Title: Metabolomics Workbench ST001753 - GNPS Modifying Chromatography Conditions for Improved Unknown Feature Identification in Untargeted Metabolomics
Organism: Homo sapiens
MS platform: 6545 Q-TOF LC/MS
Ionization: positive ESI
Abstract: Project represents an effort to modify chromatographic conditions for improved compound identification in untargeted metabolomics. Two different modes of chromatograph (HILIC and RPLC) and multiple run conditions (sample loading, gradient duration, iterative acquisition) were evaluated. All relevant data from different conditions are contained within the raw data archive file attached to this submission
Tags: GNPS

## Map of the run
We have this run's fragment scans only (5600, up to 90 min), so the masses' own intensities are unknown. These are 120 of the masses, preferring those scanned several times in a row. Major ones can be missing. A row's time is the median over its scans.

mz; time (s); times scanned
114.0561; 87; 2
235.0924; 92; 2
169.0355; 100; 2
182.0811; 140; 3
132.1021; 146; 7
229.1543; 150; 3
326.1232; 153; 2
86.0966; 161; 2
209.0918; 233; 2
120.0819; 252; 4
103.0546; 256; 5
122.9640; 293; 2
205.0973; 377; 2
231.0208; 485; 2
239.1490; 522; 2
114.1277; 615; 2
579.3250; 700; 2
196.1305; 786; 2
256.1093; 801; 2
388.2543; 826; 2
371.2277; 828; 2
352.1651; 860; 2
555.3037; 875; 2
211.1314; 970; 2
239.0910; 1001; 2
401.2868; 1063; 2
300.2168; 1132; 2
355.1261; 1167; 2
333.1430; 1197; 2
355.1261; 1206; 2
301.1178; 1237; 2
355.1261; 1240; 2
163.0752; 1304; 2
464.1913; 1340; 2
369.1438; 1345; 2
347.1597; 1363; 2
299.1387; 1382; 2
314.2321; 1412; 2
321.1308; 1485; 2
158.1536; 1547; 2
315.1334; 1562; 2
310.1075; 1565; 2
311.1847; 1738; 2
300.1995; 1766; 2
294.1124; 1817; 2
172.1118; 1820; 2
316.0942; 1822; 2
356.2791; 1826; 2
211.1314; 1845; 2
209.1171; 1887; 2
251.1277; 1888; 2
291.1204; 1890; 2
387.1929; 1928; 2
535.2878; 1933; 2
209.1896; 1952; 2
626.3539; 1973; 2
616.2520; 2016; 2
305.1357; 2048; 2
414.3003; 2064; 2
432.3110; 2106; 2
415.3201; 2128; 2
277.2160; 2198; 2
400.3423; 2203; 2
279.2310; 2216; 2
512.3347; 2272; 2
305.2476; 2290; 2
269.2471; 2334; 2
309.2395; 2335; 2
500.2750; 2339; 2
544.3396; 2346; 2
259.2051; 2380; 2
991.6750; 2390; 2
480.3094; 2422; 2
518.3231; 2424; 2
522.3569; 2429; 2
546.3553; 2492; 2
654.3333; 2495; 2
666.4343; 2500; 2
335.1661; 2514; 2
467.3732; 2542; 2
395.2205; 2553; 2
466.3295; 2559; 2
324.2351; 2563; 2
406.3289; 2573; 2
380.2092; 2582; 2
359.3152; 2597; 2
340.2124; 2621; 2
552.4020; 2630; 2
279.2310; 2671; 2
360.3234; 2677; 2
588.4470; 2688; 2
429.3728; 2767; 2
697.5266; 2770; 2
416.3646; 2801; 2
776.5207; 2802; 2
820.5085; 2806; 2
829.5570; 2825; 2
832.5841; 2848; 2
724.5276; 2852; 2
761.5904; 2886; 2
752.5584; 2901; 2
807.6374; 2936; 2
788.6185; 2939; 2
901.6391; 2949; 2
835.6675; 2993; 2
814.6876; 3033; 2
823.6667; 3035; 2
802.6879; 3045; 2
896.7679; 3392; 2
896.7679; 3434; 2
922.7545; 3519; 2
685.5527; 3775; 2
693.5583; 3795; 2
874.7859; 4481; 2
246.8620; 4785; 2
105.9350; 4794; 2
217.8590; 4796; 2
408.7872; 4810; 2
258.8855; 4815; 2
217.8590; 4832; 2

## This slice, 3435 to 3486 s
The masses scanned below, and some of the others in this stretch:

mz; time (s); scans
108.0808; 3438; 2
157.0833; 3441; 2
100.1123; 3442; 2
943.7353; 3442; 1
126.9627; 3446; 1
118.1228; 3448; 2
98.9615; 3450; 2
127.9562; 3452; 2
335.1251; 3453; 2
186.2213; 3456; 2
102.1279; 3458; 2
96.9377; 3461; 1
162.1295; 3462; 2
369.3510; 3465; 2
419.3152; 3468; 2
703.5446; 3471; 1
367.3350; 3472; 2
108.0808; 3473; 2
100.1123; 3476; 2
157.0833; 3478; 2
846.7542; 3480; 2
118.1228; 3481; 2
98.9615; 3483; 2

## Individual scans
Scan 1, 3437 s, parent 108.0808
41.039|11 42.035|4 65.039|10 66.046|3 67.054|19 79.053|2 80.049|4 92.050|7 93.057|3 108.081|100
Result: 2,6-Dimethylpyridine, C7H9N, [M+H]+, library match (level 2). SMILES Cc1cccc(C)n1.
Annotated peaks:
  41.039 = C3H5+ (C4H5N lost)
  42.035 = C2H4N+ (C5H6 lost)
  65.039 = C5H5+ (C2H5N lost)
  67.054 = C5H7+ (C2H3N lost)
  79.053 = C6H7+ (CH3N lost)
  80.049 = C5H6N+ (C2H4 lost)
  92.050 = C6H6N+ (CH4 lost)
  108.081 = C7H10N+ precursor

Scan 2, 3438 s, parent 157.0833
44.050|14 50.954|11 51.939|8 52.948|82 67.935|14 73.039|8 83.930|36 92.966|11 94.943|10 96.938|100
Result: Reads as inorganic or metal-containing ion.

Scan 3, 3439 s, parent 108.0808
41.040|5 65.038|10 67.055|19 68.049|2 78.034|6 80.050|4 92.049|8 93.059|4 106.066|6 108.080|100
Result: 2,6-Dimethylpyridine, C7H9N, [M+H]+, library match (level 2). SMILES Cc1cccc(C)n1.
Annotated peaks:
  41.040 = C3H5+ (C4H5N lost)
  65.038 = C5H5+ (C2H5N lost)
  67.055 = C5H7+ (C2H3N lost)
  80.050 = C5H6N+ (C2H4 lost)
  92.049 = C6H6N+ (CH4 lost)
  108.080 = C7H10N+ precursor

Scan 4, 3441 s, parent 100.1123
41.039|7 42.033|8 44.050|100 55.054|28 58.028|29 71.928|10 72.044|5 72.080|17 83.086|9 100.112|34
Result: Likely formula C6H13N ([M+H]+, ion C6H14N+).
Structure candidates for C6H13N [M+H]+, most likely first:
  CC1CCCCN1 (0.13)
  Cyclohexylamine, NC1CCCCC1 (0.06)
  2,5-dimethylpyrrolidine, CC1CCC(C)N1 (0.03)
  not listed (0.78)
Annotated peaks:
  41.039 = C3H5+ (C3H9N lost)
  42.033 = C2H4N+ (C4H10 lost)
  44.050 = C2H6N+ (C4H8 lost)
  55.054 = C4H7+ (C2H7N lost)
  72.080 = C4H10N+ (C2H4 lost)
  83.086 = C6H11+ (NH3 lost)
  100.112 = C6H14N+ precursor

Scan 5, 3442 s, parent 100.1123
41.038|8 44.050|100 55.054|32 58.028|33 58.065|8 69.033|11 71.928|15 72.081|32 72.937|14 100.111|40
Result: Likely formula C6H13N ([M+H]+, ion C6H14N+).
Structure candidates for C6H13N [M+H]+, most likely first:
  CC1CCCCN1 (0.13)
  Cyclohexylamine, NC1CCCCC1 (0.06)
  2,5-dimethylpyrrolidine, CC1CCC(C)N1 (0.03)
  not listed (0.78)
Annotated peaks:
  41.038 = C3H5+ (C3H9N lost)
  44.050 = C2H6N+ (C4H8 lost)
  55.054 = C4H7+ (C2H7N lost)
  58.065 = C3H8N+ (C3H6 lost)
  72.081 = C4H10N+ (C2H4 lost)
  100.111 = C6H14N+ precursor

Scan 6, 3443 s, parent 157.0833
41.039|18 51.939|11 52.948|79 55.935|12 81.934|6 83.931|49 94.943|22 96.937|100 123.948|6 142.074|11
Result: Reads as inorganic or metal-containing ion.

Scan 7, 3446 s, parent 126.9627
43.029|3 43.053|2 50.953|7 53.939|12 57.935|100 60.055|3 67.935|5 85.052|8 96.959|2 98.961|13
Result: Reads as inorganic or metal-containing ion.

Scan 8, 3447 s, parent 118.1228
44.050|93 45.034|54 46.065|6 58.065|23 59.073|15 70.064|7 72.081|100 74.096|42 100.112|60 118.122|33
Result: Putatively N,N-Diethylethanolamine (C6H15NO, [M+H]+): CCN(CC)CCO. Class: Organic nitrogen compounds > Organonitrogen compounds.
Annotated peaks:
  44.050 = C2H6N+ (C4H10O lost)
  45.034 = C2H5O+ (C4H11N lost)
  46.065 = C2H8N+ (C4H8O lost)
  58.065 = C3H8N+ (C3H8O lost)
  70.064 = C4H8N+
  72.081 = C4H10N+ (C2H6O lost)
  74.096 = C4H12N+ (C2H4O lost)
  100.112 = C6H14N+ (H2O lost)
  118.122 = C6H16NO+ precursor

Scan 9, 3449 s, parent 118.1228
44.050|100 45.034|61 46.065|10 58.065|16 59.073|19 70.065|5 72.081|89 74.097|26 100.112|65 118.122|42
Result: Level 2: N,N-Diethylethanolamine | C6H15NO | [M+H]+ | CCN(CC)CCO. (Organic nitrogen compounds > Organonitrogen compounds).
Annotated peaks:
  44.050 = C2H6N+ (C4H10O lost)
  45.034 = C2H5O+ (C4H11N lost)
  46.065 = C2H8N+ (C4H8O lost)
  58.065 = C3H8N+ (C3H8O lost)
  70.065 = C4H8N+
  72.081 = C4H10N+ (C2H6O lost)
  74.097 = C4H12N+ (C2H4O lost)
  100.112 = C6H14N+ (H2O lost)
  118.122 = C6H16NO+ precursor

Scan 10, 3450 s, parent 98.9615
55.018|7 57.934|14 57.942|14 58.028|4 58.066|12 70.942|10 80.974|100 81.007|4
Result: Reads as inorganic or metal-containing ion.

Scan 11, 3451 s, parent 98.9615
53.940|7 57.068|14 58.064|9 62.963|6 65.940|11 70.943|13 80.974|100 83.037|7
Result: Reads as inorganic or metal-containing ion.

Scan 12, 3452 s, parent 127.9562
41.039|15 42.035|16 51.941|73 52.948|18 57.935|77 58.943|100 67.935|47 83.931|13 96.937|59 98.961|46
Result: Reads as inorganic or metal-containing ion.

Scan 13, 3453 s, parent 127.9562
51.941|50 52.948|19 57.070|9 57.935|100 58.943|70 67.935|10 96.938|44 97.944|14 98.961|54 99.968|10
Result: Reads as inorganic or metal-containing ion.

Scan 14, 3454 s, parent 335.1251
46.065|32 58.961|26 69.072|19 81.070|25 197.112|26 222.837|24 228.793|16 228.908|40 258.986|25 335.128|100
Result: By mass alone: 81.070 C6H9+, 46.065 C2H8N+.

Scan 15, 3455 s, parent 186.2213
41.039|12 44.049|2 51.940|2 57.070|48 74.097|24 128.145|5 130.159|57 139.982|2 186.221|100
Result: Composition C12H28N+; not identified further.
Annotated peaks:
  41.039 = C3H5+
  44.049 = C2H6N+
  57.070 = C4H9+
  74.097 = C4H12N+
  130.159 = C8H20N+ (C4H8 lost)
  186.221 = C12H28N+ precursor

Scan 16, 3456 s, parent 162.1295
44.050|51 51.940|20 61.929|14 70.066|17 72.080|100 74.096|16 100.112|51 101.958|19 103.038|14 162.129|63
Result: By mass alone: 100.112 C6H14N+, 74.096 C4H12N+, 72.080 C4H10N+, 70.066 C4H8N+, 44.050 C2H6N+. Often a marker: 70.066 (proline immonium); isomers are possible.

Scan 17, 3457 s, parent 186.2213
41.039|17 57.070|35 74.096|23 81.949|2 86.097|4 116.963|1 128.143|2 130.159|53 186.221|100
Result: [M+H]+, C12H27N, CCCCN(CCCC)CCCC, Tributylamine [level 2].
Annotated peaks:
  57.070 = C4H9+ (*CCCC)
  74.096 = C4H12N+
  86.097 = C5H12N+
  128.143 = C8H18N+ (*N(CCCC)CCCC)
  130.159 = C8H20N+ (*N(CCCC)CCCC)
  186.221 = C12H28N+ precursor

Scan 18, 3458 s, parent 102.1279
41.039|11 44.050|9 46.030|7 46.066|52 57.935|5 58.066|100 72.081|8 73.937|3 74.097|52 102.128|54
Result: Tentatively Triethylamine, CCN(CC)CC or a related isomer (C6H15N, [M+H]+). Class: Organonitrogen compounds.
Structure candidates for C6H15N [M+H]+, most likely first:
  Triethylamine, CCN(CC)CC (0.48)
  not listed (0.52)
Annotated peaks:
  41.039 = C3H5+
  44.050 = C2H6N+ (C4H10 lost)
  46.066 = C2H8N+ (C4H8 lost)
  58.066 = C3H8N+ (C3H8 lost)
  72.081 = C4H10N+ (C2H6 lost)
  74.097 = C4H12N+ (C2H4 lost)
  102.128 = C6H16N+ precursor

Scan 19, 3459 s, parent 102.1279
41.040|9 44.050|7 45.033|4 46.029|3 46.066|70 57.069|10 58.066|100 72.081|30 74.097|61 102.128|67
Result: Tentatively Triethylamine, CCN(CC)CC or a related isomer (C6H15N, [M+H]+). Class: Organonitrogen compounds.
Structure candidates for C6H15N [M+H]+, most likely first:
  Triethylamine, CCN(CC)CC (0.47)
  not listed (0.53)
Annotated peaks:
  41.040 = C3H5+
  44.050 = C2H6N+ (C4H10 lost)
  46.066 = C2H8N+ (C4H8 lost)
  57.069 = C4H9+ (C2H7N lost)
  58.066 = C3H8N+ (C3H8 lost)
  72.081 = C4H10N+ (C2H6 lost)
  74.097 = C4H12N+ (C2H4 lost)
  102.128 = C6H16N+ precursor

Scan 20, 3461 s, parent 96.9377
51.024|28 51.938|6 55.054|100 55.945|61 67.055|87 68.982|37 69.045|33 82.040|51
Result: Not annotated.

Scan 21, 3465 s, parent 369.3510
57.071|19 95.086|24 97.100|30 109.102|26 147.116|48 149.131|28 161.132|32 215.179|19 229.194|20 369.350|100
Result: Composition C27H45+; not identified further.
Annotated peaks:
  57.071 = C4H9+
  95.086 = C7H11+
  97.100 = C7H13+
  109.102 = C8H13+
  147.116 = C11H15+
  149.131 = C11H17+
  161.132 = C12H17+
  215.179 = C16H23+
  229.194 = C17H25+
  369.350 = C27H45+ precursor

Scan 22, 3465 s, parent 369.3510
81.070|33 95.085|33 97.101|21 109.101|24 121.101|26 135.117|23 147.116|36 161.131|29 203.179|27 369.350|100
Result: Composition C27H45+; not identified further. Class: Steroids and steroid derivatives.
Annotated peaks:
  81.070 = C6H9+
  95.085 = C7H11+
  97.101 = C7H13+
  109.101 = C8H13+
  121.101 = C9H13+
  135.117 = C10H15+
  147.116 = C11H15+
  203.179 = C15H23+
  369.350 = C27H45+ precursor

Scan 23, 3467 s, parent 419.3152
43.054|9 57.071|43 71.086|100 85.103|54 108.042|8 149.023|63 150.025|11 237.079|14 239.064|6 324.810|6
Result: Tentative composition C26H43O4+. This spectrum alone may not be enough to confirm it.
Annotated peaks:
  43.054 = C3H7+
  71.086 = C5H11+
  149.023 = C8H5O3+

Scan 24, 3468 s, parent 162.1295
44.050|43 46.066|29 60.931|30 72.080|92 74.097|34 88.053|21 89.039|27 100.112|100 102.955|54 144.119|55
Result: Losses from the precursor: H2O to 144.119. By mass alone: 100.112 C6H14N+, 89.039 C7H5+, 72.080 C4H10N+, 44.050 C2H6N+.

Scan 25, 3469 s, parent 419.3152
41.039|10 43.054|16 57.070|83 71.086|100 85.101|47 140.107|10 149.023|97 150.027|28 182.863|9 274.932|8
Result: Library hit: Bis(3,5,5-trimethylhexyl) phthalate; C26H42O4; [M+H]+; CC(CCOC(=O)c1ccccc1C(=O)OCCC(C)CC(C)(C)C)CC(C)(C)C. Ambiguous: Diisononyl phthalate (CC(C)CCCCCCOC(=O)c1ccccc1C(=O)OCCCCCCC(C)C) fits too.
Annotated peaks:
  43.054 = C3H7+
  57.070 = C4H9+
  71.086 = C5H11+
  85.101 = C6H13+
  149.023 = C8H5O3+

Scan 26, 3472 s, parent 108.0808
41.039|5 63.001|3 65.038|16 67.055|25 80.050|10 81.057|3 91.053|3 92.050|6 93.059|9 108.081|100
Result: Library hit: 2,6-Dimethylpyridine; C7H9N; [M+H]+; c1ccc(C)nc1C. The spectrum does not separate it from 3,5-Dimethylpyridine (Cc1cncc(C)c1).
Annotated peaks:
  41.039 = C3H5+ (C4H5N lost)
  65.038 = C5H5+ (C2H5N lost)
  67.055 = C5H7+ (C2H3N lost)
  80.050 = C5H6N+ (C2H4 lost)
  92.050 = C6H6N+ (CH4 lost)
  108.081 = C7H10N+ precursor

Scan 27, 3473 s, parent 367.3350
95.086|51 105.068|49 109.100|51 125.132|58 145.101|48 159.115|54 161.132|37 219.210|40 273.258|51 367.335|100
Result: Composition C27H43+; not identified further.
Annotated peaks:
  95.086 = C7H11+
  109.100 = C8H13+
  125.132 = C9H17+
  145.101 = C11H13+
  161.132 = C12H17+
  219.210 = C16H27+
  273.258 = C20H33+ (C7H10 lost)
  367.335 = C27H43+ precursor

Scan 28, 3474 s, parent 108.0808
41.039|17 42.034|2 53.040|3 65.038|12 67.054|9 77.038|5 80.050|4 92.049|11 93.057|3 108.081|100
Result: Level 2: 2,6-Dimethylpyridine | C7H9N | [M+H]+ | Cc1cccc(C)n1.
Annotated peaks:
  41.039 = C3H5+ (C4H5N lost)
  42.034 = C2H4N+ (C5H6 lost)
  53.040 = C4H5+ (C3H5N lost)
  65.038 = C5H5+ (C2H5N lost)
  67.054 = C5H7+ (C2H3N lost)
  77.038 = C6H5+ (CH5N lost)
  80.050 = C5H6N+ (C2H4 lost)
  92.049 = C6H6N+ (CH4 lost)
  108.081 = C7H10N+ precursor

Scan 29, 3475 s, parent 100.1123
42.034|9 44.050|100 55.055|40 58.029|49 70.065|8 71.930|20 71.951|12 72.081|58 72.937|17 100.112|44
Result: Likely formula C6H13N ([M+H]+, ion C6H14N+).
Structure candidates for C6H13N [M+H]+, most likely first:
  CC1CCCCN1 (0.13)
  Cyclohexylamine, NC1CCCCC1 (0.06)
  2,5-dimethylpyrrolidine, CC1CCC(C)N1 (0.03)
  not listed (0.78)
Annotated peaks:
  42.034 = C2H4N+ (C4H10 lost)
  44.050 = C2H6N+ (C4H8 lost)
  55.055 = C4H7+ (C2H7N lost)
  70.065 = C4H8N+ (C2H6 lost)
  72.081 = C4H10N+ (C2H4 lost)
  100.112 = C6H14N+ precursor

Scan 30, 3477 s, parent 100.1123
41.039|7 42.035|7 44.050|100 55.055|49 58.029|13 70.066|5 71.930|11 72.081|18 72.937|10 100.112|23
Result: Likely formula C6H13N ([M+H]+, ion C6H14N+).
Structure candidates for C6H13N [M+H]+, most likely first:
  CC1CCCCN1 (0.13)
  Cyclohexylamine, NC1CCCCC1 (0.06)
  2,5-dimethylpyrrolidine, CC1CCC(C)N1 (0.03)
  not listed (0.78)
Annotated peaks:
  41.039 = C3H5+ (C3H9N lost)
  42.035 = C2H4N+ (C4H10 lost)
  44.050 = C2H6N+ (C4H8 lost)
  55.055 = C4H7+ (C2H7N lost)
  70.066 = C4H8N+ (C2H6 lost)
  72.081 = C4H10N+ (C2H4 lost)
  100.112 = C6H14N+ precursor

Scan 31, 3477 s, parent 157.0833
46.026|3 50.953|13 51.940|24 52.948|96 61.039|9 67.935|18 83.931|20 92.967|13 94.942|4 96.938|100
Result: Reads as inorganic or metal-containing ion.

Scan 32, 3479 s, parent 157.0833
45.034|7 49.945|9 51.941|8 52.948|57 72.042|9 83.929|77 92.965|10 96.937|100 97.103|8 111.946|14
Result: Reads as inorganic or metal-containing ion.

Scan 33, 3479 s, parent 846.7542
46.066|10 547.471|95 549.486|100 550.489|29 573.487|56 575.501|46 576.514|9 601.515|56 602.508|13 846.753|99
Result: Composition C53H100NO6+; not identified further.
Annotated peaks:
  547.471 = C35H63O4+
  549.486 = C35H65O4+
  573.487 = C37H65O4+
  575.501 = C37H67O4+
  601.515 = C39H69O4+
  846.753 = C53H100NO6+ precursor

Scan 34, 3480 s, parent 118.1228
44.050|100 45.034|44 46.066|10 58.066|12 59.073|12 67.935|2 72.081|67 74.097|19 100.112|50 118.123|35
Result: Putatively N,N-Diethylethanolamine (C6H15NO, [M+H]+): CCN(CC)CCO.
Annotated peaks:
  44.050 = C2H6N+ (C4H10O lost)
  45.034 = C2H5O+ (C4H11N lost)
  46.066 = C2H8N+ (C4H8O lost)
  58.066 = C3H8N+ (C3H8O lost)
  72.081 = C4H10N+ (C2H6O lost)
  74.097 = C4H12N+ (C2H4O lost)
  100.112 = C6H14N+ (H2O lost)
  118.123 = C6H16NO+ precursor

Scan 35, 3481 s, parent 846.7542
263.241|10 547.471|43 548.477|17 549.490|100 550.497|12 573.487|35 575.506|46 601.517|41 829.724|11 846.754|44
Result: triacylglycerol; TG 50:3; C53H96O6; [M+NH4]+.
Annotated peaks:
  547.471 = C35H63O4+
  549.490 = C35H65O4+
  573.487 = C37H65O4+
  575.506 = C37H67O4+
  601.517 = C39H69O4+
  829.724 = C53H97O6+ (NH3 lost)
  846.754 = C53H100NO6+ precursor

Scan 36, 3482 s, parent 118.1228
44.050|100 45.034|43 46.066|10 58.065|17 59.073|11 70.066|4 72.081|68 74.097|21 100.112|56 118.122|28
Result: Neutral formula C6H15NO ([M+H]+); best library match N,N-Diethylethanolamine, SMILES CCN(CC)CCO.
Annotated peaks:
  44.050 = C2H6N+ (C4H10O lost)
  45.034 = C2H5O+ (C4H11N lost)
  46.066 = C2H8N+ (C4H8O lost)
  58.065 = C3H8N+ (C3H8O lost)
  70.066 = C4H8N+
  72.081 = C4H10N+ (C2H6O lost)
  74.097 = C4H12N+ (C2H4O lost)
  100.112 = C6H14N+ (H2O lost)
  118.122 = C6H16NO+ precursor

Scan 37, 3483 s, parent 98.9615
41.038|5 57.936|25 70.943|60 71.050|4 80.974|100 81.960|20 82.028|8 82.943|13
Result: Reads as inorganic or metal-containing ion. A better scan would help confirm this.

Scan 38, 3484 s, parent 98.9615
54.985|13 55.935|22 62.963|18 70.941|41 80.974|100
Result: Reads as inorganic or metal-containing ion.

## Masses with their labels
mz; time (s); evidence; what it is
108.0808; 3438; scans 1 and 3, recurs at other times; putatively 2,6-Dimethylpyridine, C7H9N [M+H]+, usually a lab contaminant (perhaps background, or a peak's tail)
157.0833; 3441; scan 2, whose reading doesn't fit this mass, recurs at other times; unlabelled (perhaps background, or a peak's tail)
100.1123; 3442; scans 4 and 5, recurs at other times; probably C6H13N [M+H]+ (perhaps background, or a peak's tail)
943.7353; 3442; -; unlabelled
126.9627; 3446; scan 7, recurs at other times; probably an inorganic or metal-containing ion (perhaps background, or a peak's tail)
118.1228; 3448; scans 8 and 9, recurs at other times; putatively N,N-Diethylethanolamine, C6H15NO [M+H]+, usually a lab contaminant (perhaps background, or a peak's tail)
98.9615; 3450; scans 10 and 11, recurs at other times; probably an inorganic or metal-containing ion (perhaps background, or a peak's tail)
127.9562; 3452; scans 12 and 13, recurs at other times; probably an inorganic or metal-containing ion (perhaps background, or a peak's tail)
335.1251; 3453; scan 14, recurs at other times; unlabelled (perhaps background, or a peak's tail)
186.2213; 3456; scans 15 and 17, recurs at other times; putatively Tributylamine, C12H27N [M+H]+, usually a lab contaminant (perhaps background, or a peak's tail)
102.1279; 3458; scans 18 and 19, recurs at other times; tentatively Triethylamine or an isomer, C6H15N [M+H]+, usually a lab contaminant (perhaps background, or a peak's tail)
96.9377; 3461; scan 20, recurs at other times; unlabelled (perhaps background, or a peak's tail)
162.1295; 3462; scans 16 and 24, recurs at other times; unlabelled (perhaps background, or a peak's tail)
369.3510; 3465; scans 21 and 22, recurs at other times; C27H45+ (perhaps background, or a peak's tail)
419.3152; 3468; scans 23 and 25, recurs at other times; putatively Bis(3,5,5-trimethylhexyl) phthalate or an isomer, C26H42O4 [M+H]+, usually a lab contaminant (perhaps background, or a peak's tail)
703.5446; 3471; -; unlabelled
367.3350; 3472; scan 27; C27H43+
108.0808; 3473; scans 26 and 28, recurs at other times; putatively 2,6-Dimethylpyridine or an isomer, C7H9N [M+H]+, usually a lab contaminant (perhaps background, or a peak's tail)
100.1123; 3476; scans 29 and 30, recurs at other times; probably C6H13N [M+H]+ (perhaps background, or a peak's tail)
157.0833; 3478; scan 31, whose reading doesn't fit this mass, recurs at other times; unlabelled (perhaps background, or a peak's tail)
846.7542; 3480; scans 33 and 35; TG 50:3, C53H96O6 [M+NH4]+
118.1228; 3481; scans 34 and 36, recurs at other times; putatively N,N-Diethylethanolamine, C6H15NO [M+H]+, usually a lab contaminant (perhaps background, or a peak's tail)
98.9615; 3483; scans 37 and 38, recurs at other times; probably an inorganic or metal-containing ion (perhaps background, or a peak's tail)